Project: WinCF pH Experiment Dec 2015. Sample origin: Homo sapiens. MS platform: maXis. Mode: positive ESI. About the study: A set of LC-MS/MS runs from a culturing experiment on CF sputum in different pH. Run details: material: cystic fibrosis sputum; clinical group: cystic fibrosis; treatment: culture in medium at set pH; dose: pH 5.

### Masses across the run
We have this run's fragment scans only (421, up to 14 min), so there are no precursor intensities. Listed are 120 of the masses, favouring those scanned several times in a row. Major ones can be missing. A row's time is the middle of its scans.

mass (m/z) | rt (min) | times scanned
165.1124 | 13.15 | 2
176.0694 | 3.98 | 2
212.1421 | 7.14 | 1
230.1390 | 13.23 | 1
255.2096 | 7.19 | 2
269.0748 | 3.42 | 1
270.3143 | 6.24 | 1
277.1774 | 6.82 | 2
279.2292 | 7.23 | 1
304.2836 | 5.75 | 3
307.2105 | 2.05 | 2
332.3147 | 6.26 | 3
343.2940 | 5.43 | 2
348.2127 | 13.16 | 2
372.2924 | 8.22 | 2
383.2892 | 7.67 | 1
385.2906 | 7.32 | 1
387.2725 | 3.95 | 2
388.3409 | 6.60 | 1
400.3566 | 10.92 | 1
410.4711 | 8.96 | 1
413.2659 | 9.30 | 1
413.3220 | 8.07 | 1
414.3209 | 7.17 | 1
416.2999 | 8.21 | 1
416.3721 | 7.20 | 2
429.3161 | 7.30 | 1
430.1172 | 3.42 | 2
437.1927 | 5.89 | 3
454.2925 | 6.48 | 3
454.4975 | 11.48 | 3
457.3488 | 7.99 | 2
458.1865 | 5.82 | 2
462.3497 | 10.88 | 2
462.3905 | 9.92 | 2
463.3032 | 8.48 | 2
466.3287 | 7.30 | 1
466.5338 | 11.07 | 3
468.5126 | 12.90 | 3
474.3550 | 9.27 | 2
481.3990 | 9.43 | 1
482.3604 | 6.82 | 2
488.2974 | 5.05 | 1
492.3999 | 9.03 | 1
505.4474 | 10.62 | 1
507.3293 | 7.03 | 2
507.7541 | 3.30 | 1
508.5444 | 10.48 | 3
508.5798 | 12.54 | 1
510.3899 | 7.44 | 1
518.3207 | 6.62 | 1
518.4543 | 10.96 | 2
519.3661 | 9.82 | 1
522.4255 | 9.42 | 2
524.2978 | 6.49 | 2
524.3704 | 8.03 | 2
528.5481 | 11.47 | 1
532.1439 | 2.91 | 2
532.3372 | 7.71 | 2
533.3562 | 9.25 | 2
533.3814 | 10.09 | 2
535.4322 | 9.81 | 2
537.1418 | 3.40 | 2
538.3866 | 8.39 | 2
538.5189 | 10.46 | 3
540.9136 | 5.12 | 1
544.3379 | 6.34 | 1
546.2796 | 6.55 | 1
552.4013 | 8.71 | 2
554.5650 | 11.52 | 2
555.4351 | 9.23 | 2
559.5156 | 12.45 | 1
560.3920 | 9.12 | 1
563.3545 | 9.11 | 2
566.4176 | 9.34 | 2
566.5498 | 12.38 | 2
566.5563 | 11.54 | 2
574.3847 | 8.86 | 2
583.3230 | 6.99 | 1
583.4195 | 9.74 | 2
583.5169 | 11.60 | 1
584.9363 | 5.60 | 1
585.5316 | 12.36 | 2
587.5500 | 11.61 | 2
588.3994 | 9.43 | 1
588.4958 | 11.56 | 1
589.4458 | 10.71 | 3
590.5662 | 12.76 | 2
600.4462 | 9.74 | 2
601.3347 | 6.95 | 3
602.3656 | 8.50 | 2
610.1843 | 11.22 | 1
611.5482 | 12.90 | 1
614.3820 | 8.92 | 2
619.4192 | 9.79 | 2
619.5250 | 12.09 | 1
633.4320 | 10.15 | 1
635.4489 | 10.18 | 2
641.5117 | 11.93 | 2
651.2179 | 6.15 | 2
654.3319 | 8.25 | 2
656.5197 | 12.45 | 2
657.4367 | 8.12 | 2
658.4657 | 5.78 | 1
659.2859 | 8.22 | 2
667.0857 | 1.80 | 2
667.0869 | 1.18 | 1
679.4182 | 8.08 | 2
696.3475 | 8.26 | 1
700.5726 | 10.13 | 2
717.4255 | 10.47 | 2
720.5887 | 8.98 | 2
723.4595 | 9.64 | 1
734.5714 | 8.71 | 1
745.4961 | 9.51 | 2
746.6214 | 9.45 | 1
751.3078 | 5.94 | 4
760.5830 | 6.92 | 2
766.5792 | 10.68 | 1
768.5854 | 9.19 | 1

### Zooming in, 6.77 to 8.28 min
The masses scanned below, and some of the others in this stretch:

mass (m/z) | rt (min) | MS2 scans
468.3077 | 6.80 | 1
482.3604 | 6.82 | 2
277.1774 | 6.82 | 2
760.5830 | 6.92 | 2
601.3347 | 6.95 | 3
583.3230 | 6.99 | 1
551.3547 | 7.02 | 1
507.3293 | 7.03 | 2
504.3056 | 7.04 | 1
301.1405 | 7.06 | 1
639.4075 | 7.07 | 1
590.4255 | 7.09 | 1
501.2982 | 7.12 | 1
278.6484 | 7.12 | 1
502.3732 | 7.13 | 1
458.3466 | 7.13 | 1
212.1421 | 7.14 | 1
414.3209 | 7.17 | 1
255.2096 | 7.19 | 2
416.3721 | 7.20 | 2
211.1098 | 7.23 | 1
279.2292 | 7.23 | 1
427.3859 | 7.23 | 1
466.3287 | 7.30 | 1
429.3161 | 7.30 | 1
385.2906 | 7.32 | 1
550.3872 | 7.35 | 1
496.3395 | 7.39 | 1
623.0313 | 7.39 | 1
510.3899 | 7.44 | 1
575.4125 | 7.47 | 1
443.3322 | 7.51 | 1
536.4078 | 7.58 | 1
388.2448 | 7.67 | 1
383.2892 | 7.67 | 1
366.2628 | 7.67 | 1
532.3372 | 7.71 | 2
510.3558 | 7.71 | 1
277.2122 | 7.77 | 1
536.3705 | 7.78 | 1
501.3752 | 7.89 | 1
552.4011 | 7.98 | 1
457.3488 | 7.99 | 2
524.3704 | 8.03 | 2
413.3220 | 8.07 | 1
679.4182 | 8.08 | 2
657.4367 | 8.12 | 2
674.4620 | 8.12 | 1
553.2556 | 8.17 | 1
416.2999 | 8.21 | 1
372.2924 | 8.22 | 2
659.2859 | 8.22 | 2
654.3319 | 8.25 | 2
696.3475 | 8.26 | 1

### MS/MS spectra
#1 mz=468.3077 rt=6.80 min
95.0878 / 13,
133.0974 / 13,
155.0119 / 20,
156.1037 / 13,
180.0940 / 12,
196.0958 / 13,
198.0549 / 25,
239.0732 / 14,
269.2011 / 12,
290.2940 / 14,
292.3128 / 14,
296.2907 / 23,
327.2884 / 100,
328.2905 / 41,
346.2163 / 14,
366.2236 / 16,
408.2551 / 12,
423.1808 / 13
Fragments are those of a lysophosphatidylethanolamine. Mass fits LPE 17:0, C22H46NO7P, as [M+H]+.
Annotated peaks: 196.0958 C10H14NO3+ | 327.2884 C20H39O3+

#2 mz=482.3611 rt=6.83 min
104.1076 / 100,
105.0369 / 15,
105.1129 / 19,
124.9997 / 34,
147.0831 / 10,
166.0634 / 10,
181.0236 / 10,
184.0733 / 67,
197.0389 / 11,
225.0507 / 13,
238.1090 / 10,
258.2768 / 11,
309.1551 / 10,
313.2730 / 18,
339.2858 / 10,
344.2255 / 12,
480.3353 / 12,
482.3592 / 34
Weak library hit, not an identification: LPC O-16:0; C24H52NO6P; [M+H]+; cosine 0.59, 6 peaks. Small ions: 104.1076 C5H14NO+. Often a marker: 104.1076 (choline); isomers are possible.

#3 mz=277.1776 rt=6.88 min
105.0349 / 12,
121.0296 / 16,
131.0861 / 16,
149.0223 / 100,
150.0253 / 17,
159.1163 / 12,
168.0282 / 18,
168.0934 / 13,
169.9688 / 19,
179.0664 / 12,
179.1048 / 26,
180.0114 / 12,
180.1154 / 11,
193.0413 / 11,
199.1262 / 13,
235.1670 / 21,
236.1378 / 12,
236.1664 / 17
Tentative composition C17H25O3+.

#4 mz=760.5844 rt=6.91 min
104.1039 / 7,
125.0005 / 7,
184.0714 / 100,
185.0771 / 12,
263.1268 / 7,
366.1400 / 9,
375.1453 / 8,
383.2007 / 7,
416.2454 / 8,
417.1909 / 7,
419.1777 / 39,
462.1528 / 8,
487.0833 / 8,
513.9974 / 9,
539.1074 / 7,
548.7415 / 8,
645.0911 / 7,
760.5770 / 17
[M+H]+ of PC 34:1, C42H82NO8P (rule-based lipid annotation).
Annotated peaks: 125.0005 C2H6O4P+ | 184.0714 C5H15NO4P+ | 263.1268 C15H19O4+ | 760.5770 precursor

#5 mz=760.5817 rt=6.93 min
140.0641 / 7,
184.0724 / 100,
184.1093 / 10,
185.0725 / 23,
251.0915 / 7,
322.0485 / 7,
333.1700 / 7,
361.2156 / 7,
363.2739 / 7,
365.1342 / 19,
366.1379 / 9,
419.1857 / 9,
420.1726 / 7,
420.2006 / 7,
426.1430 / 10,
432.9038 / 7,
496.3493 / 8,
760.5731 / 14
PC 34:1, C42H82NO8P, [M+H]+; phosphatidylcholine by its class-specific fragments. Only the total of carbons and double bonds is known.
Annotated peaks: 184.0724 C5H15NO4P+ | 184.1093 C6H19NO3P+ | 251.0915 C13H15O5+ | 333.1700 C19H25O5+ | 361.2156 C25H29O2+ | 365.1342 C15H26O8P+ | 760.5731 precursor

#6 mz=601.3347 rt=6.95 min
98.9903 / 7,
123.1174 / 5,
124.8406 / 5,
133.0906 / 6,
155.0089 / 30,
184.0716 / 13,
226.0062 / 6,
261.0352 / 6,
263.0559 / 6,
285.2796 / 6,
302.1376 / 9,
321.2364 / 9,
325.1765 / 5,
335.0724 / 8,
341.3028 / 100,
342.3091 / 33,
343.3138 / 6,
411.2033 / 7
A weak lead: LPI 18:0, C27H53O12P, [M+H]+.
Annotated peaks: 123.1174 C9H15+ | 155.0089 C3H8O5P+ | 261.0352 C6H14O9P+ | 263.0559 C13H11O6+ | 285.2796 C18H37O2+ | 335.0724 C9H20O11P+ | 341.3028 C21H41O3+

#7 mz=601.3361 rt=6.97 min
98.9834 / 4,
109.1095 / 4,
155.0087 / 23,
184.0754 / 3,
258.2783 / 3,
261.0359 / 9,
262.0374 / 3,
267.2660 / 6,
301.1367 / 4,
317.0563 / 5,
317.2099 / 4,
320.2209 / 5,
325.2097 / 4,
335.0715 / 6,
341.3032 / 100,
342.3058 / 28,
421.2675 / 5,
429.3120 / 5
Probably LPI 18:0, C27H53O12P, as [M+H]+.
Annotated peaks: 155.0087 C3H8O5P+ | 261.0359 C6H14O9P+ | 267.2660 C18H35O+ | 335.0715 C9H20O11P+ | 341.3032 C21H41O3+ | 421.2675 C21H42O6P+ | 429.3120 C24H46O4P+

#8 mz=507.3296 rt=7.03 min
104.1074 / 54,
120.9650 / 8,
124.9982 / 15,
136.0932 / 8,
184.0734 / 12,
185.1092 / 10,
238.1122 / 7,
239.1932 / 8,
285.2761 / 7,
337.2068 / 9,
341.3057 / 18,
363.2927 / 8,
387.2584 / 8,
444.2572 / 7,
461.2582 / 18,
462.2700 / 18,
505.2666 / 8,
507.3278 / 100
Small ions: 104.1074 C5H14NO+. Often a marker: 104.1074 (choline); isomers are possible.

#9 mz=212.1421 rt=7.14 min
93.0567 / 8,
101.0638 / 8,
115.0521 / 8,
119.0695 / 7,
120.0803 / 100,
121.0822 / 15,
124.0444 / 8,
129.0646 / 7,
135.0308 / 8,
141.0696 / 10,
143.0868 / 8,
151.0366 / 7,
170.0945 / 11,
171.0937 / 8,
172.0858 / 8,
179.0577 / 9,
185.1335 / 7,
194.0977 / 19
C15H18N+; most likely C15H17N as [M+H]+. No structure assigned.
Annotated peaks: 120.0803 C8H10N+ (loss of C7H8) | 141.0696 C11H9+ (loss of C4H9N)
Candidates for C15H17N [M+H]+, with the chance of each: dibemethine, CN(Cc1ccccc1)Cc1ccccc1: 0.10 | N-phenyl-4-propan-2-ylaniline, CC(C)c1ccc(Nc2ccccc2)cc1: 0.04 | something else: 0.86

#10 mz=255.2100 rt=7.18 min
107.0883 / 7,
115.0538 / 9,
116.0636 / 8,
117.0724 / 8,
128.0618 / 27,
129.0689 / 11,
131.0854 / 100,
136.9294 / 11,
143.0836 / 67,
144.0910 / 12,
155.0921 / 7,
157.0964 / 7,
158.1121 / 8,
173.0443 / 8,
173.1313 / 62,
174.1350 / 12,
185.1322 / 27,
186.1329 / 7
Tentative composition C19H27+. The call may need more than this one scan.
Annotated peaks: 115.0538 C9H7+ | 128.0618 C10H8+• | 129.0689 C10H9+ | 131.0854 C10H11+ | 173.1313 C13H17+ (loss of C6H10) | 185.1322 C14H17+ (loss of C5H10)

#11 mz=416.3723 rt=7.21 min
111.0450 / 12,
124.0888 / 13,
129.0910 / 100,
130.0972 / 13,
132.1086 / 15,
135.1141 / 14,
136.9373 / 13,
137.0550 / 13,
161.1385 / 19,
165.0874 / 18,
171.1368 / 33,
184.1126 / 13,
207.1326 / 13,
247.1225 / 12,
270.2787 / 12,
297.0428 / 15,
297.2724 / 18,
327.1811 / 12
Ranked ion formulas (unconfirmed): C24H50NO4+, score 0.33. Small ions: 161.1385 C6H17N4O+, 129.0910 C7H13O2+.

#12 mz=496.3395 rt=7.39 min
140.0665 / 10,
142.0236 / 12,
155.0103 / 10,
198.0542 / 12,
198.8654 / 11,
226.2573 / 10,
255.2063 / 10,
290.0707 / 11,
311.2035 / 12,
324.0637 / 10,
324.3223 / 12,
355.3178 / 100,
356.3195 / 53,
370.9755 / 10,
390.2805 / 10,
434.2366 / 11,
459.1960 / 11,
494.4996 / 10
LPE 19:0, C24H50NO7P, [M+H]+; lysophosphatidylethanolamine by its class-specific fragments.
Annotated peaks: 155.0103 C3H8O5P+ | 355.3178 C22H43O3+

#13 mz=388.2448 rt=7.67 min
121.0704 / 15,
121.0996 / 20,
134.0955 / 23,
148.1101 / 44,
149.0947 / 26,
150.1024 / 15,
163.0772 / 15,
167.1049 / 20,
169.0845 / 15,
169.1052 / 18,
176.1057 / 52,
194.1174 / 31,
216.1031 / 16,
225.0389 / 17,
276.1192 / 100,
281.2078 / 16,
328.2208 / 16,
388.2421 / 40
Tentative composition C21H35NNaO4+. This ion alone may not settle the call.
Annotated peaks: 121.0996 C9H13+ | 134.0955 C9H12N+ | 148.1101 C8H15NNa+ | 149.0947 C10H13O+ | 150.1024 C10H14O+• | 167.1049 C10H15O2+ | 169.0845 C9H13O3+ | 176.1057 C11H14NO+ | 194.1174 C11H16NO2+ | 276.1192 C13H19NNaO4+ | 281.2078 C15H30NaO3+ | 388.2421 precursor

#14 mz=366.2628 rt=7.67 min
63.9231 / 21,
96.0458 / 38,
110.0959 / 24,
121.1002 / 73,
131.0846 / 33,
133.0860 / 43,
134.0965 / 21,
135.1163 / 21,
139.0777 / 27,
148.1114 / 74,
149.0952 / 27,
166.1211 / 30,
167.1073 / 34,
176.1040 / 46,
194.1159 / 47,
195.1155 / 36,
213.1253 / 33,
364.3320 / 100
Tentative composition C21H36NO4+. This ion alone may not settle the call.

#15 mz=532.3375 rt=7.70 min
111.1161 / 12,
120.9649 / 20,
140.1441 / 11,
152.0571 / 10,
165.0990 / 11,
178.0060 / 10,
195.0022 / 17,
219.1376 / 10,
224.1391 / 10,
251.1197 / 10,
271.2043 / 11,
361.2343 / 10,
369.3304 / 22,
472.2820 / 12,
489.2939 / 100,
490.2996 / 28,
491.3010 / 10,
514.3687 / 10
A weak lead: LPE 20:0, C25H52NO7P, [M+Na]+. A better scan would help confirm this.
Annotated peaks: 111.1161 C8H15+ | 195.0022 C3H9NaO6P+ | 219.1376 C14H19O2+ | 271.2043 C19H27O+ | 361.2343 C22H33O4+ | 489.2939 C23H47NaO7P+ (loss of C2H5N)

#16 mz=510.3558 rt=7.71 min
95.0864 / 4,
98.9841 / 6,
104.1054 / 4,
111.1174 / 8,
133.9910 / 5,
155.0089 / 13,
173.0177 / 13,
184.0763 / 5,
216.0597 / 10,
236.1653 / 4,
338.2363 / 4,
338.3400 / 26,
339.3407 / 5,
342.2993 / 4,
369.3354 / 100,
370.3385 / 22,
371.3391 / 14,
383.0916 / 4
Appears at about the same time as scan 15, and the two masses fit one molecule, C25H52NO7P, as [M+Na]+ there and [M+H]+ here. A weak lead: LPE 20:0, C25H52NO7P, [M+H]+.
Annotated peaks: 98.9841 H4O4P+ | 111.1174 C8H15+ | 155.0089 C3H8O5P+ | 184.0763 C12H10NO+ | 338.3400 C22H44NO+ | 369.3354 C23H45O3+

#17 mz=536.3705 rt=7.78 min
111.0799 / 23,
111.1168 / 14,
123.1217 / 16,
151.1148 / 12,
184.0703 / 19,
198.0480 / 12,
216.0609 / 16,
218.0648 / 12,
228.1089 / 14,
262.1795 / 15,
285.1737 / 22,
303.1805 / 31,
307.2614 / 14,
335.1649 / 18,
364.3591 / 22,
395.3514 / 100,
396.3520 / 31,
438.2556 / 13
Level 4: C27H55NO7P+.
Annotated peaks: 111.0799 C7H11O+ | 111.1168 C8H15+ | 216.0609 C5H15NO6P+ | 262.1795 C16H24NO2+ | 307.2614 C20H35O2+ | 395.3514 C25H47O3+

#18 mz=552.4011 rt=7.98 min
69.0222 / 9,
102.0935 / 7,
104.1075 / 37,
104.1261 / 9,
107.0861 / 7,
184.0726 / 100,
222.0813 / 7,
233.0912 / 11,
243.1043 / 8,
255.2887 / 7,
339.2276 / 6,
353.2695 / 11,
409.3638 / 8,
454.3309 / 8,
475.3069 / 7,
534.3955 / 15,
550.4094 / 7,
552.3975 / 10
Level 3: LPC 20:0 | C28H58NO7P | [M+H]+. Branching and the place of the chain on the backbone are not determined.
Annotated peaks: 104.1075 C5H14NO+ | 107.0861 C8H11+ | 184.0726 C5H15NO4P+ | 233.0912 C10H18O4P+ | 339.2276 C16H36O5P+ | 409.3638 C26H49O3+ | 552.3975 precursor

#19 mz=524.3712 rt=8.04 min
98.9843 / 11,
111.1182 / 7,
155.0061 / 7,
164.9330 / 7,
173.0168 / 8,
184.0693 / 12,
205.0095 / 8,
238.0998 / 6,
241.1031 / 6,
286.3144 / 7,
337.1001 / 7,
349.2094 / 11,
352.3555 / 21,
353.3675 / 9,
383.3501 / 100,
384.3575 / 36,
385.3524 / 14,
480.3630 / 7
Composition C26H55NO7P+; not identified further. Class: Glycerophospholipids. A better scan would help confirm this.
Annotated peaks: 98.9843 H4O4P+ | 352.3555 C23H46NO+ | 383.3501 C24H47O3+

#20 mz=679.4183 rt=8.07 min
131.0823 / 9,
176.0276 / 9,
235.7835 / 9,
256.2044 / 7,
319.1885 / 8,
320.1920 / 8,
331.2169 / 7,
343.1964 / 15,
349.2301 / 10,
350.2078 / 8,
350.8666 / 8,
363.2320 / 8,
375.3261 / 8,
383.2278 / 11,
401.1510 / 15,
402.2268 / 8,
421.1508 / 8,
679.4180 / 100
Tentative composition C39H60NaO8+. This ion alone may not settle the call.

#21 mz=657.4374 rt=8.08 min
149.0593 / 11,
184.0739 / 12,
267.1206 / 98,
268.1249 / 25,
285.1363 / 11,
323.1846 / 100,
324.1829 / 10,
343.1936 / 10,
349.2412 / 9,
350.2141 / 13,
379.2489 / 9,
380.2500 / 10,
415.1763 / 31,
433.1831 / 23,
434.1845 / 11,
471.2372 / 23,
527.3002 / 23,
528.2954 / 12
Tentative composition C39H61O8+. A better scan would help confirm this.
Annotated peaks: 149.0593 C9H9O2+ | 267.1206 C14H19O5+ | 323.1846 C18H27O5+ | 379.2489 C22H35O5+ | 415.1763 C23H27O7+ | 433.1831 C23H29O8+ | 471.2372 C27H35O7+ | 527.3002 C31H43O7+
Candidates for C39H60O8 [M+H]+, with the chance of each: CC(C)(C)c1cc(CCC(=O)OCC(CO)(CO)COC(=O)CCc2cc(C(C)(C)C)c(O)c(C(C)(C)C)c2)cc(C(C)(C)C)c1O: 0.39 | CC(C)(C)c1cc(CCC(=O)OCC(C)(COC(=O)CCc2cc(C(C)(C)C)c(O)c(C(C)(C)C)c2)C(O)O)cc(C(C)(C)C)c1O: 0.04 | something else: 0.57

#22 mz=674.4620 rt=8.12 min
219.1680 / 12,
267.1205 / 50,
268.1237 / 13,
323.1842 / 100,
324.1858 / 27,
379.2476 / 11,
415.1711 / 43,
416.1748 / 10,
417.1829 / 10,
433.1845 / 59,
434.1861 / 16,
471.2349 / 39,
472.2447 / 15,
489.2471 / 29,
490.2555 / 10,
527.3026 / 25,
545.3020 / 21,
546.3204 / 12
Likely CC(C)(C)c1cc(CCC(=O)OCC(CO)(CO)COC(=O)CCc2cc(C(C)(C)C)c(O)c(C(C)(C)C)c2)cc(C(C)(C)C)c1O (C39H60O8, [M+NH4]+).
Annotated peaks: 267.1205 C14H19O5+ | 323.1842 C18H27O5+ | 379.2476 C22H35O5+ | 433.1845 C23H29O8+ | 472.2447 C27H36O7+• | 489.2471 C27H37O8+ | 490.2555 C27H38O8+• | 546.3204 C31H46O8+•
Candidates for C39H60O8 [M+NH4]+, with the chance of each: CC(C)(C)c1cc(CCC(=O)OCC(CO)(CO)COC(=O)CCc2cc(C(C)(C)C)c(O)c(C(C)(C)C)c2)cc(C(C)(C)C)c1O: 0.75 | something else: 0.25

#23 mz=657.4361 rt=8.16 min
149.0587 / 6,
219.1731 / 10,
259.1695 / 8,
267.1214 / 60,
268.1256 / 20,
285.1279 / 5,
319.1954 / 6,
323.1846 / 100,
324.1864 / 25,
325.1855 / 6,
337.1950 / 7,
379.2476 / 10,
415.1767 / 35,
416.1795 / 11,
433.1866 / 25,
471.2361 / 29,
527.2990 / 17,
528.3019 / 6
Comes out with scan 22, and the two masses fit one molecule, C39H60O8, as [M+NH4]+ there and [M+H]+ here. Tentatively CC(C)(C)c1cc(CCC(=O)OCC(CO)(CO)COC(=O)CCc2cc(C(C)(C)C)c(O)c(C(C)(C)C)c2)cc(C(C)(C)C)c1O (C39H60O8, [M+H]+). Class: Benzene and substituted derivatives.
Annotated peaks: 149.0587 C9H9O2+ | 219.1731 C15H23O+ | 259.1695 C17H23O2+ | 267.1214 C14H19O5+ | 285.1279 C21H17O+ | 323.1846 C18H27O5+ | 325.1855 C14H29O8+ | 337.1950 C26H25+ | 379.2476 C22H35O5+ | 433.1866 C23H29O8+ | 471.2361 C27H35O7+ | 527.2990 C31H43O7+
Candidates for C39H60O8 [M+H]+, with the chance of each: CC(C)(C)c1cc(CCC(=O)OCC(CO)(CO)COC(=O)CCc2cc(C(C)(C)C)c(O)c(C(C)(C)C)c2)cc(C(C)(C)C)c1O: 0.62 | CC(C)(C)c1cc(CCC(=O)OCC(C)(COC(=O)CCc2cc(C(C)(C)C)c(O)c(C(C)(C)C)c2)C(O)O)cc(C(C)(C)C)c1O: 0.07 | something else: 0.31

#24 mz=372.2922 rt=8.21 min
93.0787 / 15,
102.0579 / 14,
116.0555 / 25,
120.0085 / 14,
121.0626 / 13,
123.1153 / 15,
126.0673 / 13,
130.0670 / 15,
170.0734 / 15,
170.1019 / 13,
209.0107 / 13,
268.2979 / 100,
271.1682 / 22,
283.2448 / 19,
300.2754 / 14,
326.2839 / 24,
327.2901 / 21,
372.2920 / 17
Small ions: 170.1019 C6H12N5O+.

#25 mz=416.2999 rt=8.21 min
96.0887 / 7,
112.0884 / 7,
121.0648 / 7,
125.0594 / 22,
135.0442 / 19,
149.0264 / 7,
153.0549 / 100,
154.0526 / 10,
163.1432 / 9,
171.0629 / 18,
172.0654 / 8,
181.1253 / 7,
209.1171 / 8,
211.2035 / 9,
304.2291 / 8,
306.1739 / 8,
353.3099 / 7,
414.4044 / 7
Small ions: 163.1432 C7H19N2O2+, 153.0549 C8H9O3+, 121.0648 C8H9O+.

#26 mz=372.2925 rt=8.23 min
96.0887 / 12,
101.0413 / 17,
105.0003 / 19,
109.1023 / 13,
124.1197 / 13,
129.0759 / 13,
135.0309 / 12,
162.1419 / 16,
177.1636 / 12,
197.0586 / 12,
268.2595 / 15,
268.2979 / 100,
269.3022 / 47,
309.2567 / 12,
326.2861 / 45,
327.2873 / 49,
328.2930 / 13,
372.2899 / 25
Losses from the precursor: CH2O2 to 326.2861.

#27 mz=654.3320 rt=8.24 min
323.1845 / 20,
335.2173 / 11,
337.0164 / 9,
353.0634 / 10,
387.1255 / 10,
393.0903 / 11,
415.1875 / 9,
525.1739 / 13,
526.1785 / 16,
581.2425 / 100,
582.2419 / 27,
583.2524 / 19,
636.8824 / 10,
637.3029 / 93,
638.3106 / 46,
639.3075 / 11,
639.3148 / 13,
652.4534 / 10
Unassigned.

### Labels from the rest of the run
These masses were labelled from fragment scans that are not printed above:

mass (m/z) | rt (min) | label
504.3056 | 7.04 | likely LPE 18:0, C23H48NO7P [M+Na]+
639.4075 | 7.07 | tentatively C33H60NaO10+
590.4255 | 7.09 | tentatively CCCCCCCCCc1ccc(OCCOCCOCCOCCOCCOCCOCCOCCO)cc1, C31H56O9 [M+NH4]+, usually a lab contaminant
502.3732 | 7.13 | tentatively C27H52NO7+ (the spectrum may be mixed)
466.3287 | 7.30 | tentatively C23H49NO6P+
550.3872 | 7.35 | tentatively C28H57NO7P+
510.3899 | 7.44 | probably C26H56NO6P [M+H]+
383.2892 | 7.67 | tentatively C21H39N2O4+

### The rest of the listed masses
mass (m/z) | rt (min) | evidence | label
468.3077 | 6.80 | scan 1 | LPE 17:0, C22H46NO7P [M+H]+
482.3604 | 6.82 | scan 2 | unknown
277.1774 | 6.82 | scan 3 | tentatively C17H25O3+
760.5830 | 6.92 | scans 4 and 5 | PC 34:1, C42H82NO8P [M+H]+
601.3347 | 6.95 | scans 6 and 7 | likely LPI 18:0, C27H53O12P [M+H]+
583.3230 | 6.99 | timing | probably [M+H-H2O]+ of the molecule that gives 601.3347 (likely LPI 18:0)
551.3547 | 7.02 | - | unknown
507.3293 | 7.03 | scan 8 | unknown
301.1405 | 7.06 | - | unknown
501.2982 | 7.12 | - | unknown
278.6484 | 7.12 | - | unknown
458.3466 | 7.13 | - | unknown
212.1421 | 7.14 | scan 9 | probably C15H17N [M+H]+
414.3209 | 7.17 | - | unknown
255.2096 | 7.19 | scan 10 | tentatively C19H27+
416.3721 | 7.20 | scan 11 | unknown
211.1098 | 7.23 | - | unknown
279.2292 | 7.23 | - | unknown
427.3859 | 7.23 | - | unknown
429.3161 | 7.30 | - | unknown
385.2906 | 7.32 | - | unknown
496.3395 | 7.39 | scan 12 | LPE 19:0, C24H50NO7P [M+H]+
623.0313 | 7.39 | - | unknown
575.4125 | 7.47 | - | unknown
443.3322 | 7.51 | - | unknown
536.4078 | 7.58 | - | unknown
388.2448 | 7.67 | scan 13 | tentatively C21H35NNaO4+
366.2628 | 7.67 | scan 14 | tentatively C21H36NO4+
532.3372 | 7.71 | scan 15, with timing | probably [M+Na]+ of the molecule that gives 510.3558 (tentatively LPE 20:0)
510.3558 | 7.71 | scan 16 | tentatively LPE 20:0, C25H52NO7P [M+H]+
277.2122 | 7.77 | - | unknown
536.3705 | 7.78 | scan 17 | C27H55NO7P+
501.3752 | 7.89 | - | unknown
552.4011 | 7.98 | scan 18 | LPC 20:0, C28H58NO7P [M+H]+
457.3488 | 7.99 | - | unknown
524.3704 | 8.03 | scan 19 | probably C26H55NO7P+
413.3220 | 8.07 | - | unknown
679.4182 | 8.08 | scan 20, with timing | probably [M+Na]+ of the molecule that gives 674.4620 (C39H60O8), usually a lab contaminant
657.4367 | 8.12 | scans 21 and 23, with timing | probably [M+H]+ of the molecule that gives 674.4620 (C39H60O8), usually a lab contaminant
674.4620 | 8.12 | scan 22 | likely CC(C)(C)c1cc(CCC(=O)OCC(CO)(CO)COC(=O)CCc2cc(C(C)(C)C)c(O)c(C(C)(C)C)c2)cc(C(C)(C)C)c1O, C39H60O8 [M+NH4]+, usually a lab contaminant
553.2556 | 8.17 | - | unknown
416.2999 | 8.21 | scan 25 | unknown
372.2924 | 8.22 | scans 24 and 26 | unknown
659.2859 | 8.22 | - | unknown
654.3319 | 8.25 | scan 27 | unknown
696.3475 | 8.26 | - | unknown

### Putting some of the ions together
- At 6.95 min, 2 masses probably come from one molecule, likely LPI 18:0 (C27H53O12P): 601.3347 [M+H]+ and 583.3230 [M+H-H2O]+.
- At 7.71 min, 2 masses probably come from one molecule, tentatively LPE 20:0 (C25H52NO7P): 510.3558 [M+H]+ and 532.3372 [M+Na]+.
- At 8.12 min, 3 masses probably come from one molecule, likely CC(C)(C)c1cc(CCC(=O)OCC(CO)(CO)COC(=O)CCc2cc(C(C)(C)C)c(O)c(C(C)(C)C)c2)cc(C(C)(C)C)c1O (C39H60O8), usually a lab contaminant: 674.4620 [M+NH4]+, 657.4367 [M+H]+ and 679.4182 [M+Na]+.